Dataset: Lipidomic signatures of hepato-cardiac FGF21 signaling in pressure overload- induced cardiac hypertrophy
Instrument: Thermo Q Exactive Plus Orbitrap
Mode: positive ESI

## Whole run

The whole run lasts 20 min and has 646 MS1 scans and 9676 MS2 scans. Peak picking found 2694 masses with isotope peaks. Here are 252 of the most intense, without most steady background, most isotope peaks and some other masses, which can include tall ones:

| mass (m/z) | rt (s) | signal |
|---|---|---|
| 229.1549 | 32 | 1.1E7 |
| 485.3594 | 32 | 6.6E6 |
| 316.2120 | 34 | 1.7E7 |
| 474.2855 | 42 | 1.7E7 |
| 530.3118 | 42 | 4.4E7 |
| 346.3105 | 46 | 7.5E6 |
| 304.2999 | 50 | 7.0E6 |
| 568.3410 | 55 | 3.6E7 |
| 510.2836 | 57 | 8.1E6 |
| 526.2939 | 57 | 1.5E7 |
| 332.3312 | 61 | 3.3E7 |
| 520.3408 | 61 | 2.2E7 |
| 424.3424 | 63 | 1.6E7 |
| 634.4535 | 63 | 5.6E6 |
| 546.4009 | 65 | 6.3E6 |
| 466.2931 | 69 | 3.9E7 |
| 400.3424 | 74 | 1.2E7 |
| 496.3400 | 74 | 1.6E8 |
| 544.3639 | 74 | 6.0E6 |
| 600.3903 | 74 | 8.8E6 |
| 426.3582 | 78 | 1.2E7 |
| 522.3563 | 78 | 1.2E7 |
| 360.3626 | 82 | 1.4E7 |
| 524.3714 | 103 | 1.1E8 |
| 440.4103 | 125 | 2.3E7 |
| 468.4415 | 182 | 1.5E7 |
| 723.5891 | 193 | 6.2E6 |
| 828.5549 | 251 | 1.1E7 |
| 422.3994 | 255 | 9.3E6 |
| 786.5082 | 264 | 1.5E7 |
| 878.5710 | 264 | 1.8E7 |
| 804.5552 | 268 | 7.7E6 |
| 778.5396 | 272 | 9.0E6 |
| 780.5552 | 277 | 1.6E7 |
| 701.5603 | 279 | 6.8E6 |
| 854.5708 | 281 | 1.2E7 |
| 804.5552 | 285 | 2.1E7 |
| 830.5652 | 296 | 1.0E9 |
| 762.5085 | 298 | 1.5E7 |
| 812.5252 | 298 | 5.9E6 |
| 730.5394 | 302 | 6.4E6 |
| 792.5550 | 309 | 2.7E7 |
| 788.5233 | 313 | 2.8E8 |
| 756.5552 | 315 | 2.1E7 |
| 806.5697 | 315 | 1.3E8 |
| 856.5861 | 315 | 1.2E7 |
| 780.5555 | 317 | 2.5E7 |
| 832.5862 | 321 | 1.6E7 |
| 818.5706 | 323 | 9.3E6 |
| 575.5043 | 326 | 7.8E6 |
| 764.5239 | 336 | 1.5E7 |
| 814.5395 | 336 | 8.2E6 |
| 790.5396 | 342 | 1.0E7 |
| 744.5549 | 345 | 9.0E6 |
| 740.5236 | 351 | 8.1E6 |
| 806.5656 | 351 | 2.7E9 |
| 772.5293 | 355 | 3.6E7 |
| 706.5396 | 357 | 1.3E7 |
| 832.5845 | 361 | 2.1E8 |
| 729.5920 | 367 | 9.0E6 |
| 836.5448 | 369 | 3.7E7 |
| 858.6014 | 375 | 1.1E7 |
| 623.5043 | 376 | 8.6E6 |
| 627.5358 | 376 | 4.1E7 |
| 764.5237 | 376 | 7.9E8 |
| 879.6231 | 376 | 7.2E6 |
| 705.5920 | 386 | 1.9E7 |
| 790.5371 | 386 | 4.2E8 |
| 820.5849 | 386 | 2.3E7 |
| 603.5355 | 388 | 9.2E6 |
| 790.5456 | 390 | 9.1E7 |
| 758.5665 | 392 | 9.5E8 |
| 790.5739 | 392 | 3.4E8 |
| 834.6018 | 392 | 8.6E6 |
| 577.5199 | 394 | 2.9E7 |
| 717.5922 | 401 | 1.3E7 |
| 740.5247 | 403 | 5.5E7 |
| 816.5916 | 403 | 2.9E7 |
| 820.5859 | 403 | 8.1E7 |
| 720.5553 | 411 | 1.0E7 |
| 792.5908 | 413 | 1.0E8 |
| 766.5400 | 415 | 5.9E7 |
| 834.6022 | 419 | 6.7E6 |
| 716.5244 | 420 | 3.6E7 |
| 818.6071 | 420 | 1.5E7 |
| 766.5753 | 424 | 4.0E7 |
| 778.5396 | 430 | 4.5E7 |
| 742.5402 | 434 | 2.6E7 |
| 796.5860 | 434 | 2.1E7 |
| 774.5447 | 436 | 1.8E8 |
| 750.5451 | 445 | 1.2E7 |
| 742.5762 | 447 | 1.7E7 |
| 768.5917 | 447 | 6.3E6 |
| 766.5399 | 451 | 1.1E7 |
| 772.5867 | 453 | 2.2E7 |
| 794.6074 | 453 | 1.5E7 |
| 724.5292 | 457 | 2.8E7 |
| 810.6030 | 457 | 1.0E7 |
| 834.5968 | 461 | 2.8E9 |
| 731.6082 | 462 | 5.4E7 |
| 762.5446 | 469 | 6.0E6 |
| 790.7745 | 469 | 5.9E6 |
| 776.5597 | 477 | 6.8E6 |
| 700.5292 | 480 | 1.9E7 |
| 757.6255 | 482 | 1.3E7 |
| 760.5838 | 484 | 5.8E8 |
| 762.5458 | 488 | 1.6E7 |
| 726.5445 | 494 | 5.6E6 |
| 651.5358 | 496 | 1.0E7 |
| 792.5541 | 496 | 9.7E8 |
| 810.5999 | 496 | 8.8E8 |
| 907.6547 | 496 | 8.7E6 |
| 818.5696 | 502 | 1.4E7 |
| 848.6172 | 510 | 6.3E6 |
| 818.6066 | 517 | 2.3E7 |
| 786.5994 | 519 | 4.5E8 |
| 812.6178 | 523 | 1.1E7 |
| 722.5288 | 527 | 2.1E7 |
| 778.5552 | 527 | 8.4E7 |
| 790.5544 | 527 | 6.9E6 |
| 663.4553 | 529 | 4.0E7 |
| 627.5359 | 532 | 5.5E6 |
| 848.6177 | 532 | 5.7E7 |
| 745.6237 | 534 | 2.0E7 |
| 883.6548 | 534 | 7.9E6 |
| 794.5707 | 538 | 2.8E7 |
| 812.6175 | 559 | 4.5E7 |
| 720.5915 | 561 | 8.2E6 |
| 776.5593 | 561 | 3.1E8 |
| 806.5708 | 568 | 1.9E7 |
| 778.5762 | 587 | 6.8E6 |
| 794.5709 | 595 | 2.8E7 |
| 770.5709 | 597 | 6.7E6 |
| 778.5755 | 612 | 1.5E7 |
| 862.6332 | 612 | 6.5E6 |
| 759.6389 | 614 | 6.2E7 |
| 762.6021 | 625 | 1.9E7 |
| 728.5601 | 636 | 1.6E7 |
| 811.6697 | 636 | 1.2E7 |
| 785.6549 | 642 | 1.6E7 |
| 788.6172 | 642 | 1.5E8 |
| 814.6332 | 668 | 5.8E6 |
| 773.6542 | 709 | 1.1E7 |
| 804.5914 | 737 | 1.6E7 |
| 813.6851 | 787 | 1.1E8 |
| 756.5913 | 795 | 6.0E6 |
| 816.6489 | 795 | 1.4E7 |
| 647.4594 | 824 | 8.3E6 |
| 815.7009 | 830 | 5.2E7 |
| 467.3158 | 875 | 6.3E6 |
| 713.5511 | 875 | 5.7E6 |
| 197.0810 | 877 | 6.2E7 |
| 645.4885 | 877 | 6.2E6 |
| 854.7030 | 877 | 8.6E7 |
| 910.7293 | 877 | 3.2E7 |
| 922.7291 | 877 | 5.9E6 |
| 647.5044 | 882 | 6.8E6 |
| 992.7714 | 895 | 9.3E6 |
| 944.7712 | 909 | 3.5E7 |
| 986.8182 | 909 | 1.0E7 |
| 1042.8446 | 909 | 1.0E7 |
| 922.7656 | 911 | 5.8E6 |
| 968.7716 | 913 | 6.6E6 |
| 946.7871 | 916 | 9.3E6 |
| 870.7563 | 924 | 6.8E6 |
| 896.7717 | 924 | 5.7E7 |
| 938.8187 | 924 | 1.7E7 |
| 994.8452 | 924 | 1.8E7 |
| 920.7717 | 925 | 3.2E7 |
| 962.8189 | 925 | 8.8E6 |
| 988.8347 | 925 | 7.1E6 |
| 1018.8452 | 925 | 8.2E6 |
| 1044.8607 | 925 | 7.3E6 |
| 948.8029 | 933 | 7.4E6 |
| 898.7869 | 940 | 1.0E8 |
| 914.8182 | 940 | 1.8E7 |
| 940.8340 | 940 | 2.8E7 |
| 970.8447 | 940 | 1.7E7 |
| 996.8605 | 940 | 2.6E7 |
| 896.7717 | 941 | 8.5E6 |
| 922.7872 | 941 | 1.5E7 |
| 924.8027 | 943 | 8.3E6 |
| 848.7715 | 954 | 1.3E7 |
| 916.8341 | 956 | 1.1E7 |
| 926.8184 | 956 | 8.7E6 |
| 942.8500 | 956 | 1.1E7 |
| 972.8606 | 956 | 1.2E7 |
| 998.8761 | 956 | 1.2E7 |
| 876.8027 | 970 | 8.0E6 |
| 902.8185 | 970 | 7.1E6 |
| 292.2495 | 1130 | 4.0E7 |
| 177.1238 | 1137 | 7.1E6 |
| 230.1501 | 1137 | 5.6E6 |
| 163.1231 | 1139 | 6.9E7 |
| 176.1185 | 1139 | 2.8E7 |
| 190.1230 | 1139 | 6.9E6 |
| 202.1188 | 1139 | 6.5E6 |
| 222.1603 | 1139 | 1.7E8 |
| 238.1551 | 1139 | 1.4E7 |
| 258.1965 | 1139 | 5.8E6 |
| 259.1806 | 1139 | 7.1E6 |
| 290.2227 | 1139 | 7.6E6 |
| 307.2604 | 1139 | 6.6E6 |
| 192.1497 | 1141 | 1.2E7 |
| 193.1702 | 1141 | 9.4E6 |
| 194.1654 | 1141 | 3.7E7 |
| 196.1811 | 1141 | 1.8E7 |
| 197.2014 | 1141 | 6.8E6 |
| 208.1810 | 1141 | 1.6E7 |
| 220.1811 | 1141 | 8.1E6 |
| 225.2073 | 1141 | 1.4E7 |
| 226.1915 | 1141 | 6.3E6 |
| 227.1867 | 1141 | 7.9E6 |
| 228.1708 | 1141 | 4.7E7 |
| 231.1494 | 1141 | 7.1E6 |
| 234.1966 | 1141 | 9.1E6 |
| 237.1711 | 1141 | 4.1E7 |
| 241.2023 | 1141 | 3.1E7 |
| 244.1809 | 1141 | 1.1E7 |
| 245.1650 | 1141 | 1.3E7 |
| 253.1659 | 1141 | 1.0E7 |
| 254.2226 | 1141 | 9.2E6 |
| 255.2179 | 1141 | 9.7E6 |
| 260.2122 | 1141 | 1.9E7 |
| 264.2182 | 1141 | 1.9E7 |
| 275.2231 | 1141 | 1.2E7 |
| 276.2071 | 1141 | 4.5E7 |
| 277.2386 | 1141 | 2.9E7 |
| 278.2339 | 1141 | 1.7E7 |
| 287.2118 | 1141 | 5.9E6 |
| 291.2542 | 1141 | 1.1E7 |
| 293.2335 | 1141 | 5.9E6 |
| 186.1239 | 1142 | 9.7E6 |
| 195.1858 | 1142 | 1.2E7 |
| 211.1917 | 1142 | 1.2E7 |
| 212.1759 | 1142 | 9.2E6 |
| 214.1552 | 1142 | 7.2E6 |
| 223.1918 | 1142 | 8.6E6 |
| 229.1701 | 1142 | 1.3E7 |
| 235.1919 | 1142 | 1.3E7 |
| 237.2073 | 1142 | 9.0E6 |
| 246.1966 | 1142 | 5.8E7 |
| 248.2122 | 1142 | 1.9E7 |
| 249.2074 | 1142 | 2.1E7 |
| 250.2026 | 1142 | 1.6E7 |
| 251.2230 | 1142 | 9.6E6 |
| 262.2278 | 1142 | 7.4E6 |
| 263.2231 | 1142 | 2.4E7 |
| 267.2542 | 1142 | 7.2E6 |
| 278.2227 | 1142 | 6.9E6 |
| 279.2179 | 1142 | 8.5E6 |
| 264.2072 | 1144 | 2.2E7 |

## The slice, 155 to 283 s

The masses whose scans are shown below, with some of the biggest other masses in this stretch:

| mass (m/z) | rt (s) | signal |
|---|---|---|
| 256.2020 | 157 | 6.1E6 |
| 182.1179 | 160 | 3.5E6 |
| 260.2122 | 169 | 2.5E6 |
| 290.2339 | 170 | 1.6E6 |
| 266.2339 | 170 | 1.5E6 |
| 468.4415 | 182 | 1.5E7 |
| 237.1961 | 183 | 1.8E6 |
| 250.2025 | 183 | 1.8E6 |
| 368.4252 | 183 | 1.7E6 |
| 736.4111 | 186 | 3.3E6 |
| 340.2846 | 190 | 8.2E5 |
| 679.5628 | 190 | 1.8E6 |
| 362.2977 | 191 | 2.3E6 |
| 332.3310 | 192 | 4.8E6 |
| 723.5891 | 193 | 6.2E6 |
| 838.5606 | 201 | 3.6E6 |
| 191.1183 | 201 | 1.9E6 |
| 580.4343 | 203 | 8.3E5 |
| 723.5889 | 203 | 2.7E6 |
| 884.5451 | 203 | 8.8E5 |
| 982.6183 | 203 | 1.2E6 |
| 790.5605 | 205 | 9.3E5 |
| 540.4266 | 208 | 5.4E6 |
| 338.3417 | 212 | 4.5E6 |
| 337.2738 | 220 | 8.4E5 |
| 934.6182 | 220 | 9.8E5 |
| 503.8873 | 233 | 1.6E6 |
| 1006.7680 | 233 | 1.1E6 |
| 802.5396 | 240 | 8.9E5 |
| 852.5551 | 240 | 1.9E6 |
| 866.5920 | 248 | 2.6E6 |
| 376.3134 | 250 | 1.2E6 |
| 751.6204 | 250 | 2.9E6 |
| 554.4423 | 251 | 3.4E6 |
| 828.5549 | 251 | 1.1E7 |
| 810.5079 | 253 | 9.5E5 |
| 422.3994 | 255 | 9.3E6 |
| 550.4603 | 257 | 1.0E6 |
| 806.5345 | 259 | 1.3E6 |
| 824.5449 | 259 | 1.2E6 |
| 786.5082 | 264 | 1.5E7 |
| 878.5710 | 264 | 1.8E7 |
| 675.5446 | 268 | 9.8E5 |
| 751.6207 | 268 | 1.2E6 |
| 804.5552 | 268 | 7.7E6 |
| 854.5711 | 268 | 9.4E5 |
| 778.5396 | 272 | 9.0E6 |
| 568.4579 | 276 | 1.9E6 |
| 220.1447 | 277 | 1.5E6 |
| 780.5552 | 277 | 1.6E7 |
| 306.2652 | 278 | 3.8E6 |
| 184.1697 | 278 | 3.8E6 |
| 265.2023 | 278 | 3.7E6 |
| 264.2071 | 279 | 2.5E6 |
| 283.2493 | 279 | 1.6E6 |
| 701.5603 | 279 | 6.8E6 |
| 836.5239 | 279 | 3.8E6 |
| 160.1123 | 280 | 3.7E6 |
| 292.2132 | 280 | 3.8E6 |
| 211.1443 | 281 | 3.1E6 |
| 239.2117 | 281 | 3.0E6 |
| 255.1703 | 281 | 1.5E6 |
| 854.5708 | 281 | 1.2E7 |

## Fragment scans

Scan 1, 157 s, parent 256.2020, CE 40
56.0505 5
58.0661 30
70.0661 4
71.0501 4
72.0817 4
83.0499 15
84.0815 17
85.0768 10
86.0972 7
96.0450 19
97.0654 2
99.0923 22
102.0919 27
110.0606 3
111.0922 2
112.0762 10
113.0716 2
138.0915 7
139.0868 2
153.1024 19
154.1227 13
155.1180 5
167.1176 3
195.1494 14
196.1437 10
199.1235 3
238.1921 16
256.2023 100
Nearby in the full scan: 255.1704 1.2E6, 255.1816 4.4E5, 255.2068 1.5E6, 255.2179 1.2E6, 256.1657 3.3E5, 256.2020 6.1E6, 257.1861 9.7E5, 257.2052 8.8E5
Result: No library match. Formula candidates: C13H26N3O2+ 0.88. Top candidate: [M+H]+ of C13H25N3O2. Assuming C13H26N3O2+: assigned ions: 238.1921 C13H24N3O+, 195.1494 C11H19N2O+, 155.1180 C8H15N2O+, 154.1227 C9H16NO+, 153.1024 C8H13N2O+, 139.0868 C7H11N2O+, 138.0915 C8H12NO+, 113.0716 C5H9N2O+, 112.0762 C6H10NO+, 111.0922 C6H11N2+, 110.0606 C6H8NO+, 102.0919 C5H12NO+, 99.0923 C5H11N2+, 97.0654 C6H9O+, 96.0450 C5H6NO+, 86.0972 C5H12N+, 85.0768 C4H9N2+, 84.0815 C5H10N+, 83.0499 C5H7O+, 72.0817 C4H10N+, 71.0501 C4H7O+, 70.0661 C4H8N+, 58.0661 C3H8N+, 56.0505 C3H6N+. Mass differences fit H2O to 238.1921.

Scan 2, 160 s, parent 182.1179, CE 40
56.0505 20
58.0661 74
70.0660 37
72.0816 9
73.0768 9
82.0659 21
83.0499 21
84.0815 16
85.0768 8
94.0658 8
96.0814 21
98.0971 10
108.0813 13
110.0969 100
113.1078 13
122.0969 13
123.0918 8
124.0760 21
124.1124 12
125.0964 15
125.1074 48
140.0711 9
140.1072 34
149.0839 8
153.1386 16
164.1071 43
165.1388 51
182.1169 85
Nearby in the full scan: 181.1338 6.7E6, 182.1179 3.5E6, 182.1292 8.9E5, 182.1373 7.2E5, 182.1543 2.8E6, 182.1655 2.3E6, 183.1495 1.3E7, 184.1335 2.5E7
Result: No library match. No confident formula. Mass differences fit H2O to 164.1071, C2H2O to 140.1072. Low-mass fragments fit 140.0711 C7H10NO2+, 125.1074 C7H13N2+, 124.1124 C8H14N+, 123.0918 C7H11N2+, 113.1078 C6H13N2+, 110.0969 C7H12N+, 108.0813 C7H10N+, 98.0971 C6H12N+, 96.0814 C6H10N+, 94.0658 C6H8N+, 84.0815 C5H10N+, 83.0499 C5H7O+, 82.0659 C5H8N+, 73.0768 C3H9N2+, 72.0816 C4H10N+, 70.0660 C4H8N+, 58.0661 C3H8N+, 56.0505 C3H6N+. Commonly read as 84.0815 (lysine or pipecolate immonium), 70.0660 (proline immonium), though other structures fit. The spectrum may be mixed.

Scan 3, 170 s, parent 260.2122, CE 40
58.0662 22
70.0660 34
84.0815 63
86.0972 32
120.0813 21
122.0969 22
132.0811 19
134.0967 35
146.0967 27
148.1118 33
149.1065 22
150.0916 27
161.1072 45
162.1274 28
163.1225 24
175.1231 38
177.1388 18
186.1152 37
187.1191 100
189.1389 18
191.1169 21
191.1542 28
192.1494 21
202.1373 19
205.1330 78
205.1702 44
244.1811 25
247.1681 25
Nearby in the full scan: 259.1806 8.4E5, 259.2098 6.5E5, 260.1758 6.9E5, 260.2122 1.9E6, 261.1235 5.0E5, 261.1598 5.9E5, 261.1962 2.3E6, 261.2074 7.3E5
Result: The ion is C16H26N3+. Another ion of the same compound would help confirm this.
Peak formulas, by exact mass:
  58.0662 = C3H8N+
  70.0660 = C4H8N+
  84.0815 = C5H10N+
  86.0972 = C5H12N+
  132.0811 = C9H10N+
  146.0967 = C10H12N+
  175.1231 = C11H15N2+
  177.1388 = C11H17N2+
  186.1152 = C12H14N2+•
  189.1389 = C12H17N2+
  205.1702 = C13H21N2+
  244.1811 = C15H22N3+

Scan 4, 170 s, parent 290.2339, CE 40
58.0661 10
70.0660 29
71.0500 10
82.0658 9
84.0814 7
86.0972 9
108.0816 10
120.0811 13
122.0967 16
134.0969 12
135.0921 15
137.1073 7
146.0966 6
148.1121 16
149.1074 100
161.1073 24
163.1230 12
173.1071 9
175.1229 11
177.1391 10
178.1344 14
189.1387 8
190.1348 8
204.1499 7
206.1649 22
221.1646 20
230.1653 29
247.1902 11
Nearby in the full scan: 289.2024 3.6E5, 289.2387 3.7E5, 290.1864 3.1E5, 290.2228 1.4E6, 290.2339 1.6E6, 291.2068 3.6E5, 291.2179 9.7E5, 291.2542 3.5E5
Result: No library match. No confident formula. Low-mass fragments fit 86.0972 C5H12N+, 84.0814 C5H10N+, 82.0658 C5H8N+, 71.0500 C4H7O+, 70.0660 C4H8N+, 58.0661 C3H8N+. Commonly read as 70.0660 (proline immonium), though other structures fit. The spectrum may be mixed.

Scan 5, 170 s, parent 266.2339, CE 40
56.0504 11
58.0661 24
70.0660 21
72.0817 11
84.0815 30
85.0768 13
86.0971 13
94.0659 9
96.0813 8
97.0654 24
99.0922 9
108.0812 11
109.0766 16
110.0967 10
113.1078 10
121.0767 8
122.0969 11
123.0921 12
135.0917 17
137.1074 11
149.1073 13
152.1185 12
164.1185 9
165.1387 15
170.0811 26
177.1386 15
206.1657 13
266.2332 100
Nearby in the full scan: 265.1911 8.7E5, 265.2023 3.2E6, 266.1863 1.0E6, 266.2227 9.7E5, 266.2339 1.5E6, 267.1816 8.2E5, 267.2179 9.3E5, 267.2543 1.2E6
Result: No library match. No confident formula. Low-mass fragments fit 164.1185 C9H14N3+, 152.1185 C8H14N3+, 123.0921 C7H11N2+, 121.0767 C7H9N2+, 113.1078 C6H13N2+, 109.0766 C6H9N2+, 99.0922 C5H11N2+, 85.0768 C4H9N2+, 58.0661 C3H8N+, 56.0504 C3H6N+. The spectrum may be mixed.

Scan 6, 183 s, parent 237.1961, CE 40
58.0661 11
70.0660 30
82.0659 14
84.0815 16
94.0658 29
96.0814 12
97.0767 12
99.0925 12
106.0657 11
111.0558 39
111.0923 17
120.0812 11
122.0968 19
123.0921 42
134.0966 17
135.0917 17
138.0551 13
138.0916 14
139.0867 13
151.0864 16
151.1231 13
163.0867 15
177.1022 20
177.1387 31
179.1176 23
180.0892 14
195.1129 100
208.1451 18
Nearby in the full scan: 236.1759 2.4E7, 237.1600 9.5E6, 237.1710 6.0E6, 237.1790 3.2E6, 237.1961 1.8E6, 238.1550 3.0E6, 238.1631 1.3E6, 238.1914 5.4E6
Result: Tentative composition C14H25N2O+. Another ion of the same compound would help confirm this. The spectrum may be mixed.
Peak formulas, by exact mass:
  58.0661 = C3H8N+
  70.0660 = C4H8N+
  82.0659 = C5H8N+
  84.0815 = C5H10N+
  94.0658 = C6H8N+
  96.0814 = C6H10N+
  97.0767 = C5H9N2+
  99.0925 = C5H11N2+
  106.0657 = C7H8N+
  111.0558 = C5H7N2O+
  111.0923 = C6H11N2+
  123.0921 = C7H11N2+
  138.0916 = C8H12NO+
  139.0867 = C7H11N2O+
  151.0864 = C8H11N2O+
  151.1231 = C9H15N2+
  177.1387 = C11H17N2+

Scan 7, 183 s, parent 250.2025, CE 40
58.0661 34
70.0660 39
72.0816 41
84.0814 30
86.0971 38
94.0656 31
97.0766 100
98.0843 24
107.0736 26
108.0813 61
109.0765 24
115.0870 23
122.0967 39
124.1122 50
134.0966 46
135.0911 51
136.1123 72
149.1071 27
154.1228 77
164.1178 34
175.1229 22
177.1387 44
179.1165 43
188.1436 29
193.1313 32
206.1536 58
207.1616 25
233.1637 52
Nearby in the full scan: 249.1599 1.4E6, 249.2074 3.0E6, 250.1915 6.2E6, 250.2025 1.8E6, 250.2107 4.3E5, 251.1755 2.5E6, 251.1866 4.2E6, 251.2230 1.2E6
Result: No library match. Formula candidates: C13H24N5+ 0.10. Low-mass fragments fit 109.0765 C6H9N2+, 97.0766 C5H9N2+, 86.0971 C5H12N+, 72.0816 C4H10N+, 58.0661 C3H8N+. Commonly read as 86.0971 (leucine or isoleucine immonium), though other structures fit. The spectrum may be mixed.

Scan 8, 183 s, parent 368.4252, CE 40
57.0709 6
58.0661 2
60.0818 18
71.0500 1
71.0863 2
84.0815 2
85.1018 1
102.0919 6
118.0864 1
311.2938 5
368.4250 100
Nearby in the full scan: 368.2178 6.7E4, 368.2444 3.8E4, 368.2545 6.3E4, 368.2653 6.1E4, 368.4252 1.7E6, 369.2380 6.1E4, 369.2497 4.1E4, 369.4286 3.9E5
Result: Tentatively docosyl(trimethyl)azanium, CCCCCCCCCCCCCCCCCCCCCC[N+](C)(C)C or a related isomer (C25H54N, [M]+).
Possible structures for C25H54N [M]+ (probability):
  docosyl(trimethyl)azanium, CCCCCCCCCCCCCCCCCCCCCC[N+](C)(C)C (0.49)
  none of these (0.51)
Peak formulas, by exact mass:
  57.0709 = C4H9+
  58.0661 = C3H8N+
  60.0818 = C3H10N+
  71.0863 = C5H11+
  85.1018 = C6H13+
  368.4250 = precursor

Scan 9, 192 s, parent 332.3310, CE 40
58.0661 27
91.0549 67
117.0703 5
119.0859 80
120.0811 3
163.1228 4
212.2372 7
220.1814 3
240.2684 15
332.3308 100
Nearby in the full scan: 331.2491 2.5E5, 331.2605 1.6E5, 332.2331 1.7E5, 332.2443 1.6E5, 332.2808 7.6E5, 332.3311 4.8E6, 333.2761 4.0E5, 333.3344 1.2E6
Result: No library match. Formula candidates: C23H42N+ 0.80. Assuming C23H42N+: assigned ions: 119.0859 C9H11+, 117.0703 C9H9+, 91.0549 C7H7+, 58.0661 C3H8N+.

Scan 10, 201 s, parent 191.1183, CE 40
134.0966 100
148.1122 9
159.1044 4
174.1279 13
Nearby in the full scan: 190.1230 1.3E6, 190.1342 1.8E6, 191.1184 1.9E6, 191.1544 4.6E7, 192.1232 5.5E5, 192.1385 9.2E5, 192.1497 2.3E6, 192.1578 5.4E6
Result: Tentative composition C11H15N2O+. The spectrum may be mixed.
Peak formulas, by exact mass:
  148.1122 = C10H14N+

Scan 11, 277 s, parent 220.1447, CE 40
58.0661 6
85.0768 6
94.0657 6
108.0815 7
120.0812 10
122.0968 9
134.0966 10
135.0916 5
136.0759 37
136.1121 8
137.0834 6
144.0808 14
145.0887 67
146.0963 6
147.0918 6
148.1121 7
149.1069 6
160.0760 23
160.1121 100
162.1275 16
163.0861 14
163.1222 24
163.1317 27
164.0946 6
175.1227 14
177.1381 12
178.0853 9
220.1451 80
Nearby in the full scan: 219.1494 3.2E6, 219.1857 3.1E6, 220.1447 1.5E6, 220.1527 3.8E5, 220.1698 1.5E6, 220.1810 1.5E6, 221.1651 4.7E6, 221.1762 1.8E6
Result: Tentative composition C12H18N3O+. The spectrum may be mixed.
Peak formulas, by exact mass:
  58.0661 = C3H8N+
  85.0768 = C4H9N2+
  94.0657 = C6H8N+
  108.0815 = C7H10N+
  136.0759 = C8H10NO+
  136.1121 = C9H14N+
  144.0808 = C10H10N+
  145.0887 = C10H11N+•
  146.0963 = C10H12N+
  148.1121 = C10H14N+
  160.0760 = C10H10NO+
  160.1121 = C11H14N+
  220.1451 = precursor

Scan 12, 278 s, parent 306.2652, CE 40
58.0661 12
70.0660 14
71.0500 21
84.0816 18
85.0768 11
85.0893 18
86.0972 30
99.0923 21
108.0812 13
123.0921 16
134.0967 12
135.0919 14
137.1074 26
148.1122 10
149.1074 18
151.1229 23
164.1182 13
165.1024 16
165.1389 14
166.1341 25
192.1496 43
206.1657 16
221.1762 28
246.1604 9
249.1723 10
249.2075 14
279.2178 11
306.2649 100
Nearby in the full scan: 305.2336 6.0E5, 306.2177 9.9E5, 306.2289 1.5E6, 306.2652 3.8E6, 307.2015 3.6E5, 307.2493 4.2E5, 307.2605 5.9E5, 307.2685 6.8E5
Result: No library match. No confident formula. Low-mass fragments fit 166.1341 C9H16N3+, 165.1389 C10H17N2+, 137.1074 C8H13N2+, 123.0921 C7H11N2+, 99.0923 C5H11N2+, 86.0972 C5H12N+, 85.0768 C4H9N2+, 84.0816 C5H10N+, 71.0500 C4H7O+, 70.0660 C4H8N+, 58.0661 C3H8N+. Commonly read as 86.0972 (leucine or isoleucine immonium), 84.0816 (lysine or pipecolate immonium), 70.0660 (proline immonium), though other structures fit.

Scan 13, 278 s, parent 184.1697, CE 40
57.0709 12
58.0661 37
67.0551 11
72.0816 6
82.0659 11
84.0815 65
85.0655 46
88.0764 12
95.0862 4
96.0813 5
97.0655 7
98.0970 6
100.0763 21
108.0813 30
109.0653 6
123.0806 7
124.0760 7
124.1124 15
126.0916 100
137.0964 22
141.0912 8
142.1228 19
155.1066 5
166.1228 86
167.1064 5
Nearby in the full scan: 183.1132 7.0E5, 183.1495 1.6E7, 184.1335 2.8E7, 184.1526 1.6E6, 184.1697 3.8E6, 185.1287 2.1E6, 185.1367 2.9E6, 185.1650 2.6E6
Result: Tentative composition C11H22NO+. The call may need more than this one scan. The spectrum may be mixed.
Peak formulas, by exact mass:
  57.0709 = C4H9+
  58.0661 = C3H8N+
  67.0551 = C5H7+
  72.0816 = C4H10N+
  82.0659 = C5H8N+
  84.0815 = C5H10N+
  85.0655 = C5H9O+
  88.0764 = C4H10NO+
  95.0862 = C7H11+
  96.0813 = C6H10N+
  97.0655 = C6H9O+
  98.0970 = C6H12N+
  100.0763 = C5H10NO+
  124.1124 = C8H14N+
  126.0916 = C7H12NO+
  142.1228 = C8H16NO+

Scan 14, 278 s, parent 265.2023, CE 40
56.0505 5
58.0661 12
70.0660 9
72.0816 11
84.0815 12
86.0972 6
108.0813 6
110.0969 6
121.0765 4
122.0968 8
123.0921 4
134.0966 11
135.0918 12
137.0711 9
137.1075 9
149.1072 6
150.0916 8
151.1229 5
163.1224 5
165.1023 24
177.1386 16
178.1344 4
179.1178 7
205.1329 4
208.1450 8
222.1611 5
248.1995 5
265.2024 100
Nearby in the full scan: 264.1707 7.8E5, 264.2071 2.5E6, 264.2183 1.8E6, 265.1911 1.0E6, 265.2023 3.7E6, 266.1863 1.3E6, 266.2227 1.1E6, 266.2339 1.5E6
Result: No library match. No confident formula. Low-mass fragments fit 137.1075 C8H13N2+, 123.0921 C7H11N2+, 121.0765 C7H9N2+, 110.0969 C7H12N+, 108.0813 C7H10N+, 86.0972 C5H12N+, 84.0815 C5H10N+, 72.0816 C4H10N+, 70.0660 C4H8N+, 58.0661 C3H8N+, 56.0505 C3H6N+. Commonly read as 86.0972 (leucine or isoleucine immonium), 84.0815 (lysine or pipecolate immonium), 70.0660 (proline immonium), though other structures fit. The spectrum may be mixed.

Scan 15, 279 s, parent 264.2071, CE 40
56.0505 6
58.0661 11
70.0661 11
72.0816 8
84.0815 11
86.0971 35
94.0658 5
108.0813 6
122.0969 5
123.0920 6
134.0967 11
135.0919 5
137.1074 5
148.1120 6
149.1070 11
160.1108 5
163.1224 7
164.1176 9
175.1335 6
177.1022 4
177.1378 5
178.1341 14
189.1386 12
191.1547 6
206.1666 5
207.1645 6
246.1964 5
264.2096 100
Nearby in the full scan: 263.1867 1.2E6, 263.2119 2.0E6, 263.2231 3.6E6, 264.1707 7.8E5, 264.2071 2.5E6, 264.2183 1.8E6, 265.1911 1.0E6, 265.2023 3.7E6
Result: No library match. No confident formula. Low-mass fragments fit 137.1074 C8H13N2+, 123.0920 C7H11N2+, 108.0813 C7H10N+, 94.0658 C6H8N+, 86.0971 C5H12N+, 84.0815 C5H10N+, 72.0816 C4H10N+, 70.0661 C4H8N+, 58.0661 C3H8N+, 56.0505 C3H6N+. Commonly read as 86.0971 (leucine or isoleucine immonium), 84.0815 (lysine or pipecolate immonium), 70.0661 (proline immonium), though other structures fit. The spectrum may be mixed.

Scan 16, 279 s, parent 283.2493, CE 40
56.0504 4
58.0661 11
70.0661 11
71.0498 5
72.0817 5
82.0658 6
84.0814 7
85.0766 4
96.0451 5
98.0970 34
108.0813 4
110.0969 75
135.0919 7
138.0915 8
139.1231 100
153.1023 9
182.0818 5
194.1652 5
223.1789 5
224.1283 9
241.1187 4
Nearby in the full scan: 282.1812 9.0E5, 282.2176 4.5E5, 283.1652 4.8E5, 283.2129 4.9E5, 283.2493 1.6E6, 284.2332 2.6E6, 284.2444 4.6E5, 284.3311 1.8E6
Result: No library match. Formula candidates: C15H31N4O+ 0.46. Low-mass fragments fit 139.1231 C8H15N2+, 110.0969 C7H12N+, 98.0970 C6H12N+, 84.0814 C5H10N+, 82.0658 C5H8N+, 72.0817 C4H10N+, 70.0661 C4H8N+, 58.0661 C3H8N+. The spectrum may be mixed.

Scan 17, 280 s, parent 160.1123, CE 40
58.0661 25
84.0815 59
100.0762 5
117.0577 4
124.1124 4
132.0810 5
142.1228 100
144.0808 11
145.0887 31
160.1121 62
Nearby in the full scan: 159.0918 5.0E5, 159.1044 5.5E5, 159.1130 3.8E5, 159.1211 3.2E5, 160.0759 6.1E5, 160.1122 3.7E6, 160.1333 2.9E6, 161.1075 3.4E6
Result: Ion C11H14N+, likely [M+H]+ of C11H13N; structure open. The spectrum may be mixed.
Peak formulas, by exact mass:
  58.0661 = C3H8N+
  84.0815 = C5H10N+
  132.0810 = C9H10N+
  144.0808 = C10H10N+
  145.0887 = C10H11N+•
  160.1121 = precursor

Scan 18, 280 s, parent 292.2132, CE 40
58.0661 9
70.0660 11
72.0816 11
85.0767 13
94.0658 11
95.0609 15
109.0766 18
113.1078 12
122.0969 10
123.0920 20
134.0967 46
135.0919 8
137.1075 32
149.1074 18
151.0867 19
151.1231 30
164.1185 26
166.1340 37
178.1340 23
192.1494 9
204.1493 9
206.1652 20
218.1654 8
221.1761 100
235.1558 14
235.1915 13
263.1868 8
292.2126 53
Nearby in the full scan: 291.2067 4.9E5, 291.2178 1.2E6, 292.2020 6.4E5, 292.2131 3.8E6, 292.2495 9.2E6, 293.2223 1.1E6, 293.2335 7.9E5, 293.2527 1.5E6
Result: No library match. No confident formula. Low-mass fragments fit 164.1185 C9H14N3+, 151.1231 C9H15N2+, 137.1075 C8H13N2+, 123.0920 C7H11N2+, 113.1078 C6H13N2+, 109.0766 C6H9N2+, 95.0609 C5H7N2+, 85.0767 C4H9N2+, 72.0816 C4H10N+, 70.0660 C4H8N+, 58.0661 C3H8N+. The spectrum may be mixed.

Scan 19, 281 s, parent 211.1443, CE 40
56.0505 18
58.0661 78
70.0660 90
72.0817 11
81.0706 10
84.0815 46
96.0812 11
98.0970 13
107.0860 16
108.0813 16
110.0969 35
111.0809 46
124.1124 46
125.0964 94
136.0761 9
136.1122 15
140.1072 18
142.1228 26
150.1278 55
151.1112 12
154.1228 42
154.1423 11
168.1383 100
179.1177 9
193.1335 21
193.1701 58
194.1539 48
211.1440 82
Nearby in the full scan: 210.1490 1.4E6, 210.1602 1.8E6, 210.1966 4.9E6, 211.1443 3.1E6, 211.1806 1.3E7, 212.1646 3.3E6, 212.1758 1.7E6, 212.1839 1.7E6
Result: Ion C11H19N2O2+, likely [M+H]+ of C11H18N2O2; structure open. The spectrum may be mixed.
Possible structures for C11H18N2O2 [M+H]+ (probability):
  3-methyl-N-(2-oxoazepan-3-yl)but-2-enamide, CC(C)=CC(=O)NC1CCCCNC1=O (0.06)
  1,6-diisocyanato-2,2,4-trimethylhexane, CC(CCN=C=O)CC(C)(C)CN=C=O (0.04)
  1,9-diisocyanatononane, O=C=NCCCCCCCCCN=C=O (0.04)
  none of these (0.86)
Peak formulas, by exact mass:
  56.0505 = C3H6N+
  58.0661 = C3H8N+
  70.0660 = C4H8N+
  72.0817 = C4H10N+
  81.0706 = C6H9+
  84.0815 = C5H10N+
  96.0812 = C6H10N+
  98.0970 = C6H12N+
  107.0860 = C8H11+
  108.0813 = C7H10N+
  110.0969 = C7H12N+
  111.0809 = C7H11O+
  124.1124 = C8H14N+
  125.0964 = C8H13O+
  136.0761 = C8H10NO+
  136.1122 = C9H14N+
  140.1072 = C8H14NO+
  142.1228 = C8H16NO+
  150.1278 = C10H16N+
  154.1228 = C9H16NO+
  168.1383 = C10H18NO+
  211.1440 = precursor

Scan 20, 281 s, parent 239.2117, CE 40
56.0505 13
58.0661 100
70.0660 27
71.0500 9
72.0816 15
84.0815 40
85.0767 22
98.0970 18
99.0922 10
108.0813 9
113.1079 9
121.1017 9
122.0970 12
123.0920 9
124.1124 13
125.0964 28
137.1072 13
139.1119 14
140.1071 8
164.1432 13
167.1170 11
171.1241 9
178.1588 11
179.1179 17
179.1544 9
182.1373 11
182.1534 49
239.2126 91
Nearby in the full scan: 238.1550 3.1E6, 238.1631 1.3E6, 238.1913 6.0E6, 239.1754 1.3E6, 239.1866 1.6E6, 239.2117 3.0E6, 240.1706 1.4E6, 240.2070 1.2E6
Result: Tentative composition C14H27N2O+. The call may need more than this one scan. The spectrum may be mixed.
Peak formulas, by exact mass:
  56.0505 = C3H6N+
  58.0661 = C3H8N+
  70.0660 = C4H8N+
  71.0500 = C4H7O+
  72.0816 = C4H10N+
  84.0815 = C5H10N+
  85.0767 = C4H9N2+
  98.0970 = C6H12N+
  99.0922 = C5H11N2+
  108.0813 = C7H10N+
  113.1079 = C6H13N2+
  121.1017 = C9H13+
  123.0920 = C7H11N2+
  124.1124 = C8H14N+
  125.0964 = C8H13O+
  137.1072 = C8H13N2+
  139.1119 = C9H15O+
  140.1071 = C8H14NO+
  179.1544 = C11H19N2+
  239.2126 = precursor

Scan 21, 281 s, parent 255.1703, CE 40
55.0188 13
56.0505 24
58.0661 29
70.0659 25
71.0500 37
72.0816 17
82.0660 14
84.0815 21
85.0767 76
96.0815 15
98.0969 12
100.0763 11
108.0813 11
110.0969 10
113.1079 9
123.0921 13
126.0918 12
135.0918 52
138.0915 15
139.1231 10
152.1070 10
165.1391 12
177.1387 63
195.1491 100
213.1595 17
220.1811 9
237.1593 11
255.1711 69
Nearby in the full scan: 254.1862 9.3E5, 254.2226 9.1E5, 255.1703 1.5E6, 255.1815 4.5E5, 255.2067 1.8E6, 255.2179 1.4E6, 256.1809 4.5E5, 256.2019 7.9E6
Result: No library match. No confident formula. Mass differences fit C2H4O2 to 195.1491. Low-mass fragments fit 165.1391 C10H17N2+, 139.1231 C8H15N2+, 126.0918 C7H12NO+, 123.0921 C7H11N2+, 113.1079 C6H13N2+, 110.0969 C7H12N+, 108.0813 C7H10N+, 100.0763 C5H10NO+, 98.0969 C6H12N+, 96.0815 C6H10N+, 85.0767 C4H9N2+, 84.0815 C5H10N+, 82.0660 C5H8N+, 72.0816 C4H10N+, 71.0500 C4H7O+, 70.0659 C4H8N+, 58.0661 C3H8N+, 55.0188 C3H3O+. Commonly read as 84.0815 (lysine or pipecolate immonium), 70.0659 (proline immonium), though other structures fit. The spectrum may be mixed.

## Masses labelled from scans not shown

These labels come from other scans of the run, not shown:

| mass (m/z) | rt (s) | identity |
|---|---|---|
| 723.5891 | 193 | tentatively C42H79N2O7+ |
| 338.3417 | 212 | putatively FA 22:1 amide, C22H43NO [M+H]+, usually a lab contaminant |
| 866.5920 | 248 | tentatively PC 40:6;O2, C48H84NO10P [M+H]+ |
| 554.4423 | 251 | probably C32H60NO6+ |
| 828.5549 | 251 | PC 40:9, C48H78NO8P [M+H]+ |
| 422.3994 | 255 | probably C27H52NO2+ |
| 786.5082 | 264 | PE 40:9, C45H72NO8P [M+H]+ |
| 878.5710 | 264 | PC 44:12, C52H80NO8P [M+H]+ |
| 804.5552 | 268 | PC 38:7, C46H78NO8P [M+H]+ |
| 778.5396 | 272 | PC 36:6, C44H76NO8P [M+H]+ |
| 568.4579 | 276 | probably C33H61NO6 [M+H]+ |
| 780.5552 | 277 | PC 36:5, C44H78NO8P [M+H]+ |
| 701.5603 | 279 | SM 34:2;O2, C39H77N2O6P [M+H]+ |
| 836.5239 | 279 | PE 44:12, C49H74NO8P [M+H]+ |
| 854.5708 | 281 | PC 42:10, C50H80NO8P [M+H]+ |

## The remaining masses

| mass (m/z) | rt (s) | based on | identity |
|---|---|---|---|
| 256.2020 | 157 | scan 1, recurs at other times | not assigned (perhaps background, or a peak's tail) |
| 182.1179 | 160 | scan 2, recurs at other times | not assigned (perhaps background, or a peak's tail) |
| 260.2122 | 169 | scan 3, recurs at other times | probably C16H26N3+ (perhaps background, or a peak's tail) |
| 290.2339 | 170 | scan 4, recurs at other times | not assigned (perhaps background, or a peak's tail) |
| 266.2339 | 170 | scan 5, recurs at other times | not assigned (perhaps background, or a peak's tail) |
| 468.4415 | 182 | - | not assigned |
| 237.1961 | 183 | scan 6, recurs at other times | tentatively C14H25N2O+ (the spectrum may be mixed) (perhaps background, or a peak's tail) |
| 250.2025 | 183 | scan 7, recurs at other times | not assigned (perhaps background, or a peak's tail) |
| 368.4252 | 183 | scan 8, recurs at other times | tentatively docosyl(trimethyl)azanium or an isomer, C25H54N [M]+, usually a lab contaminant (perhaps background, or a peak's tail) |
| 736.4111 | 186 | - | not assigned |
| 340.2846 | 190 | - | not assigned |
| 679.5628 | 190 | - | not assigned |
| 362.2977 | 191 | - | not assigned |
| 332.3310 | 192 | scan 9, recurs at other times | not assigned (perhaps background, or a peak's tail) |
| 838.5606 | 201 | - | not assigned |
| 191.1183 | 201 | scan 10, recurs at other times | tentatively C11H15N2O+ (the spectrum may be mixed) (perhaps background, or a peak's tail) |
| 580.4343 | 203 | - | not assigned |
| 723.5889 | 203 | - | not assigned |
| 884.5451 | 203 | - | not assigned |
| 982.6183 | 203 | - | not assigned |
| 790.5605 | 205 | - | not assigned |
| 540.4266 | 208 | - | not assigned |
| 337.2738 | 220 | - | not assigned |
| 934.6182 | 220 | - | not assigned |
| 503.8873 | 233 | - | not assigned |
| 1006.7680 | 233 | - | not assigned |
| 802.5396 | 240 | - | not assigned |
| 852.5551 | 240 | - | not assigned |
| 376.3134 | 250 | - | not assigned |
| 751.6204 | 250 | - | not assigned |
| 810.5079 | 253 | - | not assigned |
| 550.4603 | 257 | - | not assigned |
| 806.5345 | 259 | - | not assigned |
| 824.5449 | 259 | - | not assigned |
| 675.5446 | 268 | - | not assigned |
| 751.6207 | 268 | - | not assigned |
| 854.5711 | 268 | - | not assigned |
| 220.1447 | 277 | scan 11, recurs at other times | tentatively C12H18N3O+ (the spectrum may be mixed) (perhaps background, or a peak's tail) |
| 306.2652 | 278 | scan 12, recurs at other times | not assigned (perhaps background, or a peak's tail) |
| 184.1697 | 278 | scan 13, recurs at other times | tentatively C11H22NO+ (the spectrum may be mixed) (perhaps background, or a peak's tail) |
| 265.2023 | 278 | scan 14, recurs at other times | not assigned (perhaps background, or a peak's tail) |
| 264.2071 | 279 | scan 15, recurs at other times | not assigned (perhaps background, or a peak's tail) |
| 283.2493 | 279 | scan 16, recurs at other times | not assigned (perhaps background, or a peak's tail) |
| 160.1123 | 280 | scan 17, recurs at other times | probably C11H13N [M+H]+ (the spectrum may be mixed) (perhaps background, or a peak's tail) |
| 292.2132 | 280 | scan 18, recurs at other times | not assigned (perhaps background, or a peak's tail) |
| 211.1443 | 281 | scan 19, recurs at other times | probably C11H18N2O2 [M+H]+ (the spectrum may be mixed) (perhaps background, or a peak's tail) |
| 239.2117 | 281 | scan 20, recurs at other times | tentatively C14H27N2O+ (the spectrum may be mixed) (perhaps background, or a peak's tail) |
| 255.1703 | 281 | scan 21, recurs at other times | not assigned (perhaps background, or a peak's tail) |